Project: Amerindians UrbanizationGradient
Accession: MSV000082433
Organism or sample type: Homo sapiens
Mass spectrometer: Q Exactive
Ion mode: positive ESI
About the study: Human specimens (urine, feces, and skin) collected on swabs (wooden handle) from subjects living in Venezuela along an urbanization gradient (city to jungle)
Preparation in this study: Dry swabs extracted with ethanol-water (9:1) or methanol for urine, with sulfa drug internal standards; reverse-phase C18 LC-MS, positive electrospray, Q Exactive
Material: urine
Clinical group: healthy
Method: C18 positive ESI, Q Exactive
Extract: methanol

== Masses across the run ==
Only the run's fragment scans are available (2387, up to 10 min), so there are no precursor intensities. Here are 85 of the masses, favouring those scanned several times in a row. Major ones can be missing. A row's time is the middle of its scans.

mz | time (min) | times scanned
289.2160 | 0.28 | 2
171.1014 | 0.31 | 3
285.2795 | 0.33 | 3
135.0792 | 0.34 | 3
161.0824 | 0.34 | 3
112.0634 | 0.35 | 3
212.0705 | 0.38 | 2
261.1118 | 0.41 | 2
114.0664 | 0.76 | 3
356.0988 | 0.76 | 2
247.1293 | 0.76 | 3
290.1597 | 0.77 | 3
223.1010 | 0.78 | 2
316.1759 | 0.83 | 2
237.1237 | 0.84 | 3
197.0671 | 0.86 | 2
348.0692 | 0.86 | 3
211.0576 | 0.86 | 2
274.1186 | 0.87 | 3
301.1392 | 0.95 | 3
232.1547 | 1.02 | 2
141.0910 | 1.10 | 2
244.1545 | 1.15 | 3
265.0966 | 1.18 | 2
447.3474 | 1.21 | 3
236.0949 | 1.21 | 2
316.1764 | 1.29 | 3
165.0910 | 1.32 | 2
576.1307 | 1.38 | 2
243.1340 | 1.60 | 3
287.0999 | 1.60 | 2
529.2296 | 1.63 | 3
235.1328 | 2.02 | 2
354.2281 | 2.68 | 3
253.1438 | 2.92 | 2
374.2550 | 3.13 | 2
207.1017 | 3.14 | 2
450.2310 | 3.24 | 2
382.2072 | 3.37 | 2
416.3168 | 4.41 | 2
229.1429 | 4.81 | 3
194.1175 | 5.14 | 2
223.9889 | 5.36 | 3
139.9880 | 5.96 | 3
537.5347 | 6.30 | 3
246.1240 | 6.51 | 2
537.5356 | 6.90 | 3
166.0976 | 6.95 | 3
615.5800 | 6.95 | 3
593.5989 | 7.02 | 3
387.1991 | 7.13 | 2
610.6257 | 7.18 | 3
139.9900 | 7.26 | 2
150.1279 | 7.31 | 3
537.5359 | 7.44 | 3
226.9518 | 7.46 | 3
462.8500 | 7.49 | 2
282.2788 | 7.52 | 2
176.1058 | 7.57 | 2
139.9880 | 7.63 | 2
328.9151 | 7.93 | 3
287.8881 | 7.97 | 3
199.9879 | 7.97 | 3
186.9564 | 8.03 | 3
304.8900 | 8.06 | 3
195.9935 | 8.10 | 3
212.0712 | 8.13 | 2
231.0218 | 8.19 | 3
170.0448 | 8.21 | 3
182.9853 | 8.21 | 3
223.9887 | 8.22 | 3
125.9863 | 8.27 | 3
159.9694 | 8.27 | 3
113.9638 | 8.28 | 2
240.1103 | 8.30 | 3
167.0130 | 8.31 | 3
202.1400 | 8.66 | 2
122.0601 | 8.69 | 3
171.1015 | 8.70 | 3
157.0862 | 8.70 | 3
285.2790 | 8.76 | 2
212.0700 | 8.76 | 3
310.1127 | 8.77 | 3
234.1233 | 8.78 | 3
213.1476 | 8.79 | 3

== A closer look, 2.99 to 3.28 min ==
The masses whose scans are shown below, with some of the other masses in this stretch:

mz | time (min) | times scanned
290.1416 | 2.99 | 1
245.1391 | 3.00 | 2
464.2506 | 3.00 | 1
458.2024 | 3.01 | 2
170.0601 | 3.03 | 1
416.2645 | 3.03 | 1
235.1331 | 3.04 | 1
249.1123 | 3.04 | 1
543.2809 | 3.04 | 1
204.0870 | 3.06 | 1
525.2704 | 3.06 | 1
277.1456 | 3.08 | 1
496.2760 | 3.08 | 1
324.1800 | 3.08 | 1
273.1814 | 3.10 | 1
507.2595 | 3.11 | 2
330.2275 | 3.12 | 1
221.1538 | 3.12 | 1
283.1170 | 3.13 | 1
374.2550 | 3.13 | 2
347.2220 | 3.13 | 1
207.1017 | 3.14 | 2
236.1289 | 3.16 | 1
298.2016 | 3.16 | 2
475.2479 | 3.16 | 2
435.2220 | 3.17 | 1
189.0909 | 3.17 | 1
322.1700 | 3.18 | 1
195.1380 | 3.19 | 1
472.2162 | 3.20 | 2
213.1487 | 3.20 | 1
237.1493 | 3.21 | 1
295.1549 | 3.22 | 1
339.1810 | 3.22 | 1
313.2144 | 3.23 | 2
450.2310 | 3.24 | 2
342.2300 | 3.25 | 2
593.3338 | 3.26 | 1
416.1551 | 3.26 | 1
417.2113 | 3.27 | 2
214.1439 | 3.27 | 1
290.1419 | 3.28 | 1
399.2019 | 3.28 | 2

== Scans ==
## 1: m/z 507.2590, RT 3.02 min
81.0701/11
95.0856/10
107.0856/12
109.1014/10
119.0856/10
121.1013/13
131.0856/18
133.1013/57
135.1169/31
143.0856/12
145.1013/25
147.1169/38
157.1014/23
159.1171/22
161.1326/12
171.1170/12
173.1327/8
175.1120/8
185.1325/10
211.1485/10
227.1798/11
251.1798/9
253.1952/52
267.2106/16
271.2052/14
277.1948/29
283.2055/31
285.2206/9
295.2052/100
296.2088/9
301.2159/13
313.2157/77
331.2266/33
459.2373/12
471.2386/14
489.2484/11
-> Composition C27H39O9+; not identified further. Likely class: Steroids and steroid derivatives.
Assigned peaks:
  81.0701 C6H9+
  95.0856 C7H11+
  107.0856 C8H11+
  109.1014 C8H13+
  119.0856 C9H11+
  121.1013 C9H13+
  131.0856 C10H11+
  133.1013 C10H13+
  135.1169 C10H15+
  143.0856 C11H11+
  145.1013 C11H13+
  147.1169 C11H15+
  157.1014 C12H13+
  159.1171 C12H15+
  161.1326 C12H17+
  171.1170 C13H15+
  173.1327 C13H17+
  175.1120 C12H15O+
  185.1325 C14H17+
  211.1485 C16H19+
  227.1798 C17H23+
  251.1798 C19H23+
  253.1952 C19H25+
  267.2106 C20H27+
  271.2052 C19H27O+
  277.1948 C21H25+
  283.2055 C20H27O+
  285.2206 C20H29O+
  295.2052 C21H27O+
  301.2159 C20H29O2+
  313.2157 C21H29O2+
  331.2266 C21H31O3+
  459.2373 C26H35O7+ loss of CH4O2
  471.2386 C27H35O7+ loss of 2 H2O
  489.2484 C27H37O8+ loss of H2O

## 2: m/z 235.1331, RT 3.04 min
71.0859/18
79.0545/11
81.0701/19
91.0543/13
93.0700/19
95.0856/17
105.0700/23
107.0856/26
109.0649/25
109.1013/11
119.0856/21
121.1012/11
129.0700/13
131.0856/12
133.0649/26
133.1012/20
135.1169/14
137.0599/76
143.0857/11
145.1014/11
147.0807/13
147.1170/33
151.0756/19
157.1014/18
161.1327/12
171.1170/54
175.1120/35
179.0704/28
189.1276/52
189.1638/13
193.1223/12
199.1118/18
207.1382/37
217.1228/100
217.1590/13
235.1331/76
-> Level 3: related to the [M+H]+ ion of Terrecyclic Acid, C=C1C(=O)CC2C3CCC(C(=O)O)C12CC3(C)C, with -CH2 (-14.0157 Da). 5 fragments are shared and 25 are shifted. Formula C14H18O3, [M+H]+. Treat the relationship as a lead only.
Assigned peaks:
  79.0545 C6H7+
  81.0701 C6H9+
  91.0543 C7H7+
  93.0700 C7H9+
  95.0856 C7H11+
  105.0700 C8H9+
  107.0856 C8H11+
  109.0649 C7H9O+
  119.0856 C9H11+
  121.1012 C9H13+
  129.0700 C10H9+
  131.0856 C10H11+
  133.0649 C9H9O+
  133.1012 C10H13+
  135.1169 C10H15+
  137.0599 C8H9O2+ loss of C6H10O
  143.0857 C11H11+ loss of C3H8O3
  145.1014 C11H13+ loss of C3H6O3
  147.0807 C10H11O+ loss of C4H8O2
  147.1170 C11H15+ loss of C3H4O3
  151.0756 C9H11O2+ loss of C5H8O
  157.1014 C12H13+ loss of C2H6O3
  161.1327 C12H17+ loss of C2H2O3
  171.1170 C13H15+ loss of CH2O2 + H2O
  175.1120 C12H15O+ loss of C2H4O2
  179.0704 C10H11O3+ loss of C4H8
  189.1276 C13H17O+ loss of CH2O2
  193.1223 C12H17O2+ loss of C2H2O
  199.1118 C14H15O+ loss of 2 H2O
  207.1382 C13H19O2+ loss of CO
  217.1228 C14H17O2+ loss of H2O
  235.1331 precursor

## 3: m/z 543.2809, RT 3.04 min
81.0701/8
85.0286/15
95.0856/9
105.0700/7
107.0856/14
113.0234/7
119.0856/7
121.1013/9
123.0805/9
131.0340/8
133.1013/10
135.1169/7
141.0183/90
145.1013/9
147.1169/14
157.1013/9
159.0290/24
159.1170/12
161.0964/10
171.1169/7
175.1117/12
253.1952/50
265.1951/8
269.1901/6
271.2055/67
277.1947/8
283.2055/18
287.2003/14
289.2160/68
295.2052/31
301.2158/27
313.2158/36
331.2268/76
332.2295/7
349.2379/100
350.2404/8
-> C27H43O11+; most likely C27H42O11 as [M+H]+. No structure assigned. Likely class: Steroids and steroid derivatives.
Assigned peaks:
  81.0701 C6H9+
  85.0286 C4H5O2+
  95.0856 C7H11+
  105.0700 C8H9+
  107.0856 C8H11+
  113.0234 C5H5O3+
  119.0856 C9H11+
  121.1013 C9H13+
  123.0805 C8H11O+
  131.0340 C5H7O4+
  133.1013 C10H13+
  135.1169 C10H15+
  141.0183 C6H5O4+
  145.1013 C11H13+
  147.1169 C11H15+
  157.1013 C12H13+
  159.0290 C6H7O5+
  159.1170 C12H15+
  161.0964 C11H13O+
  171.1169 C13H15+
  175.1117 C12H15O+
  253.1952 C19H25+
  265.1951 C20H25+
  269.1901 C19H25O+
  271.2055 C19H27O+
  277.1947 C21H25+
  283.2055 C20H27O+
  287.2003 C19H27O2+
  289.2160 C19H29O2+
  295.2052 C21H27O+
  301.2158 C20H29O2+
  313.2158 C21H29O2+
  331.2268 C21H31O3+
  349.2379 C21H33O4+
Ranked candidates for C27H42O11 [M+H]+:
  CC12CCC(OC3OC(C(=O)O)C(O)C(O)C3O)CC1CCC1C2C(=O)CC2(C)C1CCC2(O)C(O)CO: 0.16
  Cortolone-3-glucuronide, CC12CC(OC3OC(C(=O)O)C(O)C(O)C3O)CCC1CCC1C2C(=O)CC2(C)C1CCC2(O)C(O)CO: 0.07
  CC12CCC(O)CC1CCC1C2C(O)CC2(C)C1CCC2(O)C(=O)COC1OC(C(=O)O)C(O)C(O)C1O: 0.04
  none of these: 0.73

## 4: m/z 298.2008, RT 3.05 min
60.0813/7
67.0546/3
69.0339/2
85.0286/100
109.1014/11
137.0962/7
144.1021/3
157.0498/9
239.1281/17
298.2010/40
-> Fragments are those of a acylcarnitine. Mass fits CAR 9:2, C16H27NO4, as [M+H]+. The chain is known only by its carbons and double bonds.
Assigned peaks:
  60.0813 C3H10N+
  85.0286 C4H5O2+
  109.1014 C8H13+
  137.0962 C9H13O+
  157.0498 C7H9O4+
  239.1281 C13H19O4+ loss of C3H9N
  298.2010 precursor

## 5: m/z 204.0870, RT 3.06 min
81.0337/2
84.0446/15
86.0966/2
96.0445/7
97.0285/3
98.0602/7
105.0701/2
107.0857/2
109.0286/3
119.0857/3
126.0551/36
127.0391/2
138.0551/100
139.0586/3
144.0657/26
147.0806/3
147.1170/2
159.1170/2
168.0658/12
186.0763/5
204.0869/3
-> Composition C8H14NO5+; not identified further. Likely class: Organooxygen compounds.
Assigned peaks:
  84.0446 C4H6NO+
  96.0445 C5H6NO+
  98.0602 C5H8NO+
  126.0551 C6H8NO2+ loss of C2H6O3
  138.0551 C7H8NO2+
  144.0657 C6H10NO3+ loss of C2H4O2
  168.0658 C8H10NO3+ loss of 2 H2O
  186.0763 C8H12NO4+ loss of H2O
  204.0869 precursor

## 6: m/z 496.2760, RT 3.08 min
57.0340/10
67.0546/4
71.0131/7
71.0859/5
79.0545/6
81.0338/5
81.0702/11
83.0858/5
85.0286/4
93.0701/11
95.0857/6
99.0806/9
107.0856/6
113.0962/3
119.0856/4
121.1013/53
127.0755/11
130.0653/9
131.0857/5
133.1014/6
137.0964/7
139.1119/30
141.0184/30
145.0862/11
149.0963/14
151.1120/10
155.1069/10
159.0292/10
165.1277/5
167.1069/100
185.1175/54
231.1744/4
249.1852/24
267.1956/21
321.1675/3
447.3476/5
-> C22H42NO11+; most likely C22H38O11 as [M+NH4]+. No structure assigned.
Assigned peaks:
  57.0340 C3H5O+
  67.0546 C5H7+
  71.0131 C3H3O2+
  71.0859 C5H11+
  79.0545 C6H7+
  81.0338 C5H5O+
  81.0702 C6H9+
  83.0858 C6H11+
  85.0286 C4H5O2+
  93.0701 C7H9+
  95.0857 C7H11+
  99.0806 C6H11O+
  107.0856 C8H11+
  121.1013 C9H13+
  127.0755 C7H11O2+
  131.0857 C10H11+
  133.1014 C10H13+
  137.0964 C9H13O+
  139.1119 C9H15O+
  141.0184 C6H5O4+
  145.0862 C7H13O3+
  149.0963 C10H13O+
  151.1120 C10H15O+
  155.1069 C9H15O2+
  159.0292 C6H7O5+
  165.1277 C11H17O+
  167.1069 C10H15O2+
  185.1175 C10H17O3+
  249.1852 C16H25O2+
  267.1956 C16H27O3+

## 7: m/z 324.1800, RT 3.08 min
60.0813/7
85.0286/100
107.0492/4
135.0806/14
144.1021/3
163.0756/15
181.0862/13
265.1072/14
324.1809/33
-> Composition C17H26NO5+; not identified further. Likely class: Fatty Acyls.
Assigned peaks:
  60.0813 C3H10N+
  85.0286 C4H5O2+
  135.0806 C9H11O+
  163.0756 C10H11O2+
  181.0862 C10H13O3+
  265.1072 C14H17O5+ loss of C3H9N
  324.1809 precursor

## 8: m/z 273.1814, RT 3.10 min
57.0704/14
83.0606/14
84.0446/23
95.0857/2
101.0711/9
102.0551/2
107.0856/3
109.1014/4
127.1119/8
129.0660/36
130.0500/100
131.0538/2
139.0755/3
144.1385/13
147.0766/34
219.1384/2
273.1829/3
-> [M+H]+ of C13H24N2O4; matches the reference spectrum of CCCCCCCC(=O)NC(CCC(N)=O)C(=O)O.
Assigned peaks:
  57.0704 C4H9+ (piece *CCCC)
  83.0606 C4H7N2+
  84.0446 C4H6NO+
  101.0711 C4H9N2O+
  102.0551 C4H8NO2+
  109.1014 C8H13+
  127.1119 C8H15O+ (piece *C(=O)CCCCCCC)
  129.0660 C5H9N2O2+
  130.0500 C5H8NO3+ (piece *C(CCC(N)=O)C(=O)O)
  144.1385 C8H18NO+ (piece *NC(=O)CCCCCCC)
  147.0766 C5H11N2O3+ (piece *NC(CCC(N)=O)C(=O)O)
  273.1829 precursor

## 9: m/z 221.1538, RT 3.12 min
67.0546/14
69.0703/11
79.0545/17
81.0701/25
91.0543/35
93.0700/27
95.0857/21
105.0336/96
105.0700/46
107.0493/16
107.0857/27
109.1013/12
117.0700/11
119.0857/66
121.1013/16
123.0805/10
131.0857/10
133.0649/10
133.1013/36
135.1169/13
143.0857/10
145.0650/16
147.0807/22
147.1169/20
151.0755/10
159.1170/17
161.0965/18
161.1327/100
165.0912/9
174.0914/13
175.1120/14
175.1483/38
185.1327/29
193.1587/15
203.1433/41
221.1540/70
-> Composition C14H21O2+; not identified further.
Assigned peaks:
  67.0546 C5H7+
  69.0703 C5H9+
  79.0545 C6H7+
  81.0701 C6H9+
  91.0543 C7H7+
  93.0700 C7H9+
  95.0857 C7H11+
  105.0336 C7H5O+
  105.0700 C8H9+
  107.0493 C7H7O+
  107.0857 C8H11+
  109.1013 C8H13+
  117.0700 C9H9+
  119.0857 C9H11+
  121.1013 C9H13+
  123.0805 C8H11O+ loss of C6H10O
  131.0857 C10H11+ loss of C4H10O2
  133.0649 C9H9O+ loss of C5H12O
  133.1013 C10H13+ loss of C4H8O2
  135.1169 C10H15+ loss of C4H6O2
  143.0857 C11H11+
  147.0807 C10H11O+ loss of C4H10O
  147.1169 C11H15+ loss of C3H6O2
  151.0755 C9H11O2+ loss of C5H10
  159.1170 C12H15+ loss of C2H6O2
  161.0965 C11H13O+ loss of C3H8O
  161.1327 C12H17+ loss of C2H4O2
  165.0912 C10H13O2+ loss of C4H8
  175.1120 C12H15O+ loss of C2H6O
  175.1483 C13H19+ loss of CH2O2
  185.1327 C14H17+ loss of 2 H2O
  193.1587 C13H21O+ loss of CO
  203.1433 C14H19O+ loss of H2O
  221.1540 precursor

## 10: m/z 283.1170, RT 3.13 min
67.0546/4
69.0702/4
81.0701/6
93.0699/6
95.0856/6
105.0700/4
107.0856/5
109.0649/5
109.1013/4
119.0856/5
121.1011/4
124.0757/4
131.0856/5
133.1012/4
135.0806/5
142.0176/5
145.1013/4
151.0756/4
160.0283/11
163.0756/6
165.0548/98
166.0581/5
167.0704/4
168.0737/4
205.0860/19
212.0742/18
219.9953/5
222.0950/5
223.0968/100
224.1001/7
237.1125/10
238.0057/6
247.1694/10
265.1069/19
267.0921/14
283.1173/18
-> C14H19O6+; most likely C14H18O6 as [M+H]+. No structure assigned.
Assigned peaks:
  81.0701 C6H9+
  93.0699 C7H9+
  95.0856 C7H11+
  107.0856 C8H11+
  109.0649 C7H9O+
  109.1013 C8H13+
  119.0856 C9H11+
  121.1011 C9H13+
  131.0856 C10H11+
  135.0806 C9H11O+
  145.1013 C11H13+
  163.0756 C10H11O2+
  165.0548 C9H9O3+
  167.0704 C9H11O3+
  205.0860 C12H13O3+ loss of C2H6O3
  223.0968 C12H15O4+ loss of C2H4O2
  237.1125 C13H17O4+ loss of CH2O2
  265.1069 C14H17O5+ loss of H2O
  283.1173 precursor
Ranked candidates for C14H18O6 [M+H]+:
  3-carboxy-4-methyl-5-(4-oxopentyl)-2-furanpropanoic acid, CC(=O)CCCc1oc(CCC(=O)O)c(C(=O)O)c1C: 0.11
  none of these: 0.89

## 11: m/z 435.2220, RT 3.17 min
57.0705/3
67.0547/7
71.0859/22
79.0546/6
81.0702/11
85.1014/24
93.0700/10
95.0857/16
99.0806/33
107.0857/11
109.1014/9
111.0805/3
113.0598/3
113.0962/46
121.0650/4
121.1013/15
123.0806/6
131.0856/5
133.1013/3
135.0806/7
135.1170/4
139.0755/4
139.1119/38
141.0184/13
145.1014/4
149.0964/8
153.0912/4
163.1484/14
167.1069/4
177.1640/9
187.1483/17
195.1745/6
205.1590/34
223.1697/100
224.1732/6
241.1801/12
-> C20H35O10+; most likely C20H34O10 as [M+H]+. No structure assigned. Likely class: Fatty Acyls.
Assigned peaks:
  67.0547 C5H7+
  71.0859 C5H11+
  79.0546 C6H7+
  81.0702 C6H9+
  85.1014 C6H13+
  93.0700 C7H9+
  95.0857 C7H11+
  99.0806 C6H11O+
  107.0857 C8H11+
  109.1014 C8H13+
  113.0962 C7H13O+
  121.1013 C9H13+
  123.0806 C8H11O+
  131.0856 C10H11+
  135.0806 C9H11O+
  139.1119 C9H15O+
  141.0184 C6H5O4+
  145.1014 C11H13+
  149.0964 C10H13O+
  153.0912 C9H13O2+
  163.1484 C12H19+
  177.1640 C13H21+
  187.1483 C14H19+
  195.1745 C13H23O+
  205.1590 C14H21O+
  223.1697 C14H23O2+
  241.1801 C14H25O3+

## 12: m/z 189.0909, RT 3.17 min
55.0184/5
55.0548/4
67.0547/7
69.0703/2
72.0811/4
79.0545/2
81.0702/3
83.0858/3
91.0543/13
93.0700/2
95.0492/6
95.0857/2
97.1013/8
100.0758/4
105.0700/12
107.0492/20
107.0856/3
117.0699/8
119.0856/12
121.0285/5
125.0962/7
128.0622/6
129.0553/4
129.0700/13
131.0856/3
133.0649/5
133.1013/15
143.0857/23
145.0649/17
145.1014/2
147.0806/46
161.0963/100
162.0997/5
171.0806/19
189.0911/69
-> Composition C12H13O2+; not identified further.
Assigned peaks:
  55.0184 C3H3O+
  67.0547 C5H7+
  91.0543 C7H7+ loss of C5H6O2
  95.0492 C6H7O+ loss of C6H6O
  105.0700 C8H9+ loss of C4H4O2
  107.0492 C7H7O+ loss of C5H6O
  117.0699 C9H9+ loss of C3H4O2
  119.0856 C9H11+ loss of C3H2O2
  121.0285 C7H5O2+ loss of C5H8
  129.0700 C10H9+ loss of C2H4O2
  133.0649 C9H9O+ loss of C3H4O
  133.1013 C10H13+ loss of C2O2
  143.0857 C11H11+ loss of CH2O2
  145.0649 C10H9O+ loss of C2H4O
  147.0806 C10H11O+ loss of C2H2O
  161.0963 C11H13O+ loss of CO
  171.0806 C12H11O+ loss of H2O
  189.0911 precursor

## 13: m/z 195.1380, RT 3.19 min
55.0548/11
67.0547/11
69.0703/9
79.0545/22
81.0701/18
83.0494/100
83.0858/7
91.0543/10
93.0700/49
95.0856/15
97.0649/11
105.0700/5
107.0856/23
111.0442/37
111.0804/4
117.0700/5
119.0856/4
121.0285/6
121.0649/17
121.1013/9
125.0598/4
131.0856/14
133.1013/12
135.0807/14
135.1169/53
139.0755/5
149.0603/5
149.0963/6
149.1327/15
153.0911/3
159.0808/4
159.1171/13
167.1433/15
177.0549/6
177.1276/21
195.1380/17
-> Composition C12H19O2+; not identified further.
Assigned peaks:
  55.0548 C4H7+
  67.0547 C5H7+
  69.0703 C5H9+
  79.0545 C6H7+
  81.0701 C6H9+
  83.0494 C5H7O+
  83.0858 C6H11+
  91.0543 C7H7+
  93.0700 C7H9+
  95.0856 C7H11+
  97.0649 C6H9O+ loss of C6H10O
  105.0700 C8H9+ loss of C4H10O2
  107.0856 C8H11+ loss of C4H8O2
  111.0442 C6H7O2+ loss of C6H12
  117.0700 C9H9+
  119.0856 C9H11+ loss of C3H8O2
  121.0649 C8H9O+ loss of C4H10O
  121.1013 C9H13+ loss of C3H6O2
  125.0598 C7H9O2+ loss of C5H10
  131.0856 C10H11+
  133.1013 C10H13+ loss of C2H6O2
  135.0807 C9H11O+ loss of C3H8O
  135.1169 C10H15+ loss of C2H4O2
  139.0755 C8H11O2+ loss of C4H8
  149.0963 C10H13O+ loss of C2H6O
  149.1327 C11H17+ loss of CH2O2
  159.1171 C12H15+ loss of 2 H2O
  167.1433 C11H19O+ loss of CO
  177.1276 C12H17O+ loss of H2O
  195.1380 precursor

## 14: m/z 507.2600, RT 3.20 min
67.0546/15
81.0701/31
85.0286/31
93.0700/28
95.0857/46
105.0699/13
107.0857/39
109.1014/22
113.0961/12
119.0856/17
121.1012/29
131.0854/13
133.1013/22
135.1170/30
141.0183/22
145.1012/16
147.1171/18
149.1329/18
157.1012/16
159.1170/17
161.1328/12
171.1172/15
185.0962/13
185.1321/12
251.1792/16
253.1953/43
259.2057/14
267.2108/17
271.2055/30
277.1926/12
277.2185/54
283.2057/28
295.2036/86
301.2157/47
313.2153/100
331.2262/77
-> Comes out with scan 3, and the two masses fit one molecule, C27H42O11, as [M+H]+ there and [M+H-2H2O]+ here. So this ion is probably C27H39O9+.
Assigned peaks:
  67.0546 C5H7+
  81.0701 C6H9+
  85.0286 C4H5O2+
  93.0700 C7H9+
  95.0857 C7H11+
  105.0699 C8H9+
  107.0857 C8H11+
  109.1014 C8H13+
  113.0961 C7H13O+
  119.0856 C9H11+
  121.1012 C9H13+
  131.0854 C10H11+
  133.1013 C10H13+
  135.1170 C10H15+
  141.0183 C6H5O4+
  145.1012 C11H13+
  147.1171 C11H15+
  149.1329 C11H17+
  157.1012 C12H13+
  159.1170 C12H15+
  161.1328 C12H17+
  171.1172 C13H15+
  185.0962 C13H13O+
  185.1321 C14H17+
  251.1792 C19H23+
  253.1953 C19H25+
  259.2057 C18H27O+
  267.2108 C20H27+
  271.2055 C19H27O+
  283.2057 C20H27O+
  301.2157 C20H29O2+
  313.2153 C21H29O2+
  331.2262 C21H31O3+
Ranked candidates:
  Cortolone-3-glucuronide, CC12CC(OC3OC(C(=O)O)C(O)C(O)C3O)CCC1CCC1C2C(=O)CC2(C)C1CCC2(O)C(O)CO as [M+H-2H2O]+: 0.18
  CC12CCC(OC3OC(C(=O)O)C(O)C(O)C3O)CC1CCC1C2C(O)CC2(C)C1CCC2(O)C(=O)CO as [M+H-2H2O]+: 0.11
  CC12CC(=O)C3C(CCC4CC(OC5OC(C(=O)O)C(O)C(O)C5O)CCC43C)C1CCC2C(=O)CO as [M+H-H2O]+: 0.06
  CC12CC(=O)C3C(CCC4CC(O)CCC43C)C1CCC2C(=O)COC1OC(C(=O)O)C(O)C(O)C1O as [M+H-H2O]+: 0.04
  none of these: 0.61

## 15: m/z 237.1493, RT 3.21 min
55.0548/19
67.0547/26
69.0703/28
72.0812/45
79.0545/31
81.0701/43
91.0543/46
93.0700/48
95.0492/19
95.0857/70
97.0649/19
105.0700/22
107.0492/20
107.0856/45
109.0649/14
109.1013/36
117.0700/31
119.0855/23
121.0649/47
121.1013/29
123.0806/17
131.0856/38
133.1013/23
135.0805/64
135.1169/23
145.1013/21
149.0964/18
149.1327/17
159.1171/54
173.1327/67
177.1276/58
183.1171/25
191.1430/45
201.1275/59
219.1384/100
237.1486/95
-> Composition C14H21O3+; not identified further.
Assigned peaks:
  55.0548 C4H7+
  67.0547 C5H7+
  69.0703 C5H9+
  79.0545 C6H7+
  81.0701 C6H9+
  91.0543 C7H7+
  93.0700 C7H9+
  95.0492 C6H7O+
  95.0857 C7H11+
  97.0649 C6H9O+
  105.0700 C8H9+
  107.0492 C7H7O+
  107.0856 C8H11+
  109.0649 C7H9O+
  109.1013 C8H13+
  117.0700 C9H9+
  119.0855 C9H11+
  121.0649 C8H9O+
  121.1013 C9H13+
  123.0806 C8H11O+
  131.0856 C10H11+
  133.1013 C10H13+
  135.0805 C9H11O+
  135.1169 C10H15+
  145.1013 C11H13+ loss of C3H8O3
  149.0964 C10H13O+ loss of C4H8O2
  149.1327 C11H17+ loss of C3H4O3
  159.1171 C12H15+ loss of C2H6O3
  173.1327 C13H17+ loss of CH2O2 + H2O
  177.1276 C12H17O+ loss of C2H4O2
  183.1171 C14H15+ loss of 3 H2O
  191.1430 C13H19O+ loss of CH2O2
  201.1275 C14H17O+ loss of 2 H2O
  219.1384 C14H19O2+ loss of H2O
  237.1486 precursor

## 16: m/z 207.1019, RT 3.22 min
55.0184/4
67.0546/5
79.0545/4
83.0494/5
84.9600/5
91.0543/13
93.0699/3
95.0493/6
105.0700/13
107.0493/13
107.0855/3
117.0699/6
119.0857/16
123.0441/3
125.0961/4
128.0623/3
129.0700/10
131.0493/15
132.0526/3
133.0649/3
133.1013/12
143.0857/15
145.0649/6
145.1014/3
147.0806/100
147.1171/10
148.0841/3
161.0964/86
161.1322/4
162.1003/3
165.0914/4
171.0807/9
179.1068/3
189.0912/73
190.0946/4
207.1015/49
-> Composition C12H15O3+; not identified further. May be an in-source fragment.
Assigned peaks:
  55.0184 C3H3O+
  67.0546 C5H7+
  83.0494 C5H7O+
  91.0543 C7H7+
  95.0493 C6H7O+
  105.0700 C8H9+
  107.0493 C7H7O+
  117.0699 C9H9+ loss of C3H6O3
  119.0857 C9H11+ loss of C3H4O3
  125.0961 C8H13O+ loss of C4H2O2
  129.0700 C10H9+ loss of C2H6O3
  131.0493 C9H7O+ loss of C3H8O2
  133.1013 C10H13+ loss of C2H2O3
  143.0857 C11H11+ loss of CH2O2 + H2O
  145.0649 C10H9O+ loss of C2H6O2
  147.0806 C10H11O+ loss of C2H4O2
  161.0964 C11H13O+ loss of CH2O2
  171.0807 C12H11O+ loss of 2 H2O
  189.0912 C12H13O2+ loss of H2O
  207.1015 precursor

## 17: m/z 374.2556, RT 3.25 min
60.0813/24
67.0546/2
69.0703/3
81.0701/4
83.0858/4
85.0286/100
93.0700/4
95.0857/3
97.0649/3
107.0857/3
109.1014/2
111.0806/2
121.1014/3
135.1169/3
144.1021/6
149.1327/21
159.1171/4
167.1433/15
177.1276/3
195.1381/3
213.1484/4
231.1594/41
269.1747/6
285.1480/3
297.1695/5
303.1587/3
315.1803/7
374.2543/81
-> Level 3: CAR 12:1;O2 | C19H35NO6 | [M+H]+.
Assigned peaks:
  60.0813 C3H10N+
  81.0701 C6H9+
  85.0286 C4H5O2+
  144.1021 C7H14NO2+
  149.1327 C11H17+
  167.1433 C11H19O+
  231.1594 C12H23O4+
  269.1747 C15H25O4+
  297.1695 C16H25O5+
  315.1803 C16H27O6+ loss of C3H9N
  374.2543 precursor

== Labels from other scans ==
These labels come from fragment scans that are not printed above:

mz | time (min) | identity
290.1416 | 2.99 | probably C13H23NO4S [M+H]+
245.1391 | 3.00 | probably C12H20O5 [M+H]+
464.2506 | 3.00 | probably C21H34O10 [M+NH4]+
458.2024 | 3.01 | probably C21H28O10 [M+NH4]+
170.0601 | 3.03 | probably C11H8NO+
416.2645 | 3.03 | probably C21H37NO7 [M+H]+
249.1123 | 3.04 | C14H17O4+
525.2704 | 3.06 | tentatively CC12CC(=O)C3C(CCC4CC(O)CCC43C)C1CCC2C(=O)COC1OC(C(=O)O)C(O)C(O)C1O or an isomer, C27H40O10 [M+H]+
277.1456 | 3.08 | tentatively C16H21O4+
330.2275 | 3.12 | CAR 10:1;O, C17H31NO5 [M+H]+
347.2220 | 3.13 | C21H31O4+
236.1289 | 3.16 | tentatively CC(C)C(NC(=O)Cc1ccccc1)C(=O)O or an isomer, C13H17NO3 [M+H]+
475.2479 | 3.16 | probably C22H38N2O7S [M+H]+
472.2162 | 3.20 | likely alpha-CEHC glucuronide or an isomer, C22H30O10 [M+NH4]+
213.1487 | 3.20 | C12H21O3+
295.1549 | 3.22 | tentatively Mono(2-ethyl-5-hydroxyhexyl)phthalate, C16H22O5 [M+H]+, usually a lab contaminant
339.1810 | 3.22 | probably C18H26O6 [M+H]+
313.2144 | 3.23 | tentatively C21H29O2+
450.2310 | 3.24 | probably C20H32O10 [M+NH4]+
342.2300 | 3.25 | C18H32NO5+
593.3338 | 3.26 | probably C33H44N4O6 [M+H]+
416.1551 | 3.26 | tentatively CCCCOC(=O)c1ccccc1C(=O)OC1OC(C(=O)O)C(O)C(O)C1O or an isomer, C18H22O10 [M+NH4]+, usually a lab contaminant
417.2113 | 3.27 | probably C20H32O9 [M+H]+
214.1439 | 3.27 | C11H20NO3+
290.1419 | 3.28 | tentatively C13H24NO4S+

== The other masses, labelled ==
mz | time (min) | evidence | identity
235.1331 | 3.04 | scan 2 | probably C14H18O3 [M+H]+
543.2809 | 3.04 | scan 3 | probably C27H42O11 [M+H]+
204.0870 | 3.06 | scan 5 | C8H14NO5+
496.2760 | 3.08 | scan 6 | probably C22H38O11 [M+NH4]+
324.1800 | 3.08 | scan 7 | C17H26NO5+
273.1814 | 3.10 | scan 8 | putatively CCCCCCCC(=O)NC(CCC(N)=O)C(=O)O, C13H24N2O4 [M+H]+
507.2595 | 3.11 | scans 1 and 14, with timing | probably [M+H-2H2O]+ of the molecule that gives 543.2809 (C27H42O11)
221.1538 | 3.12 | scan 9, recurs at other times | C14H21O2+ (perhaps background, or a peak's tail)
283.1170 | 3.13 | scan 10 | probably C14H18O6 [M+H]+
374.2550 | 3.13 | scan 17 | CAR 12:1;O2, C19H35NO6 [M+H]+
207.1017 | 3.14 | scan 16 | C12H15O3+
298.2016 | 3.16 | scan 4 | CAR 9:2, C16H27NO4 [M+H]+
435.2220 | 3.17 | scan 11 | probably C20H34O10 [M+H]+
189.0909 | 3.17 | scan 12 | C12H13O2+
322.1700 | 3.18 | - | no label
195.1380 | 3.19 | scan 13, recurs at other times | C12H19O2+ (perhaps background, or a peak's tail)
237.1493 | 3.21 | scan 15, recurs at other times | C14H21O3+ (perhaps background, or a peak's tail)
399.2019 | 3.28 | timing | probably [M+H-H2O]+ of the molecule that gives 417.2113 (C20H32O9)

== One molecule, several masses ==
- At 3.04 min, 2 masses probably come from one molecule, C27H42O11: 543.2809 [M+H]+ and 507.2595 [M+H-2H2O]+.
- At 3.27 min, 2 masses probably come from one molecule, C20H32O9: 417.2113 [M+H]+ and 399.2019 [M+H-H2O]+.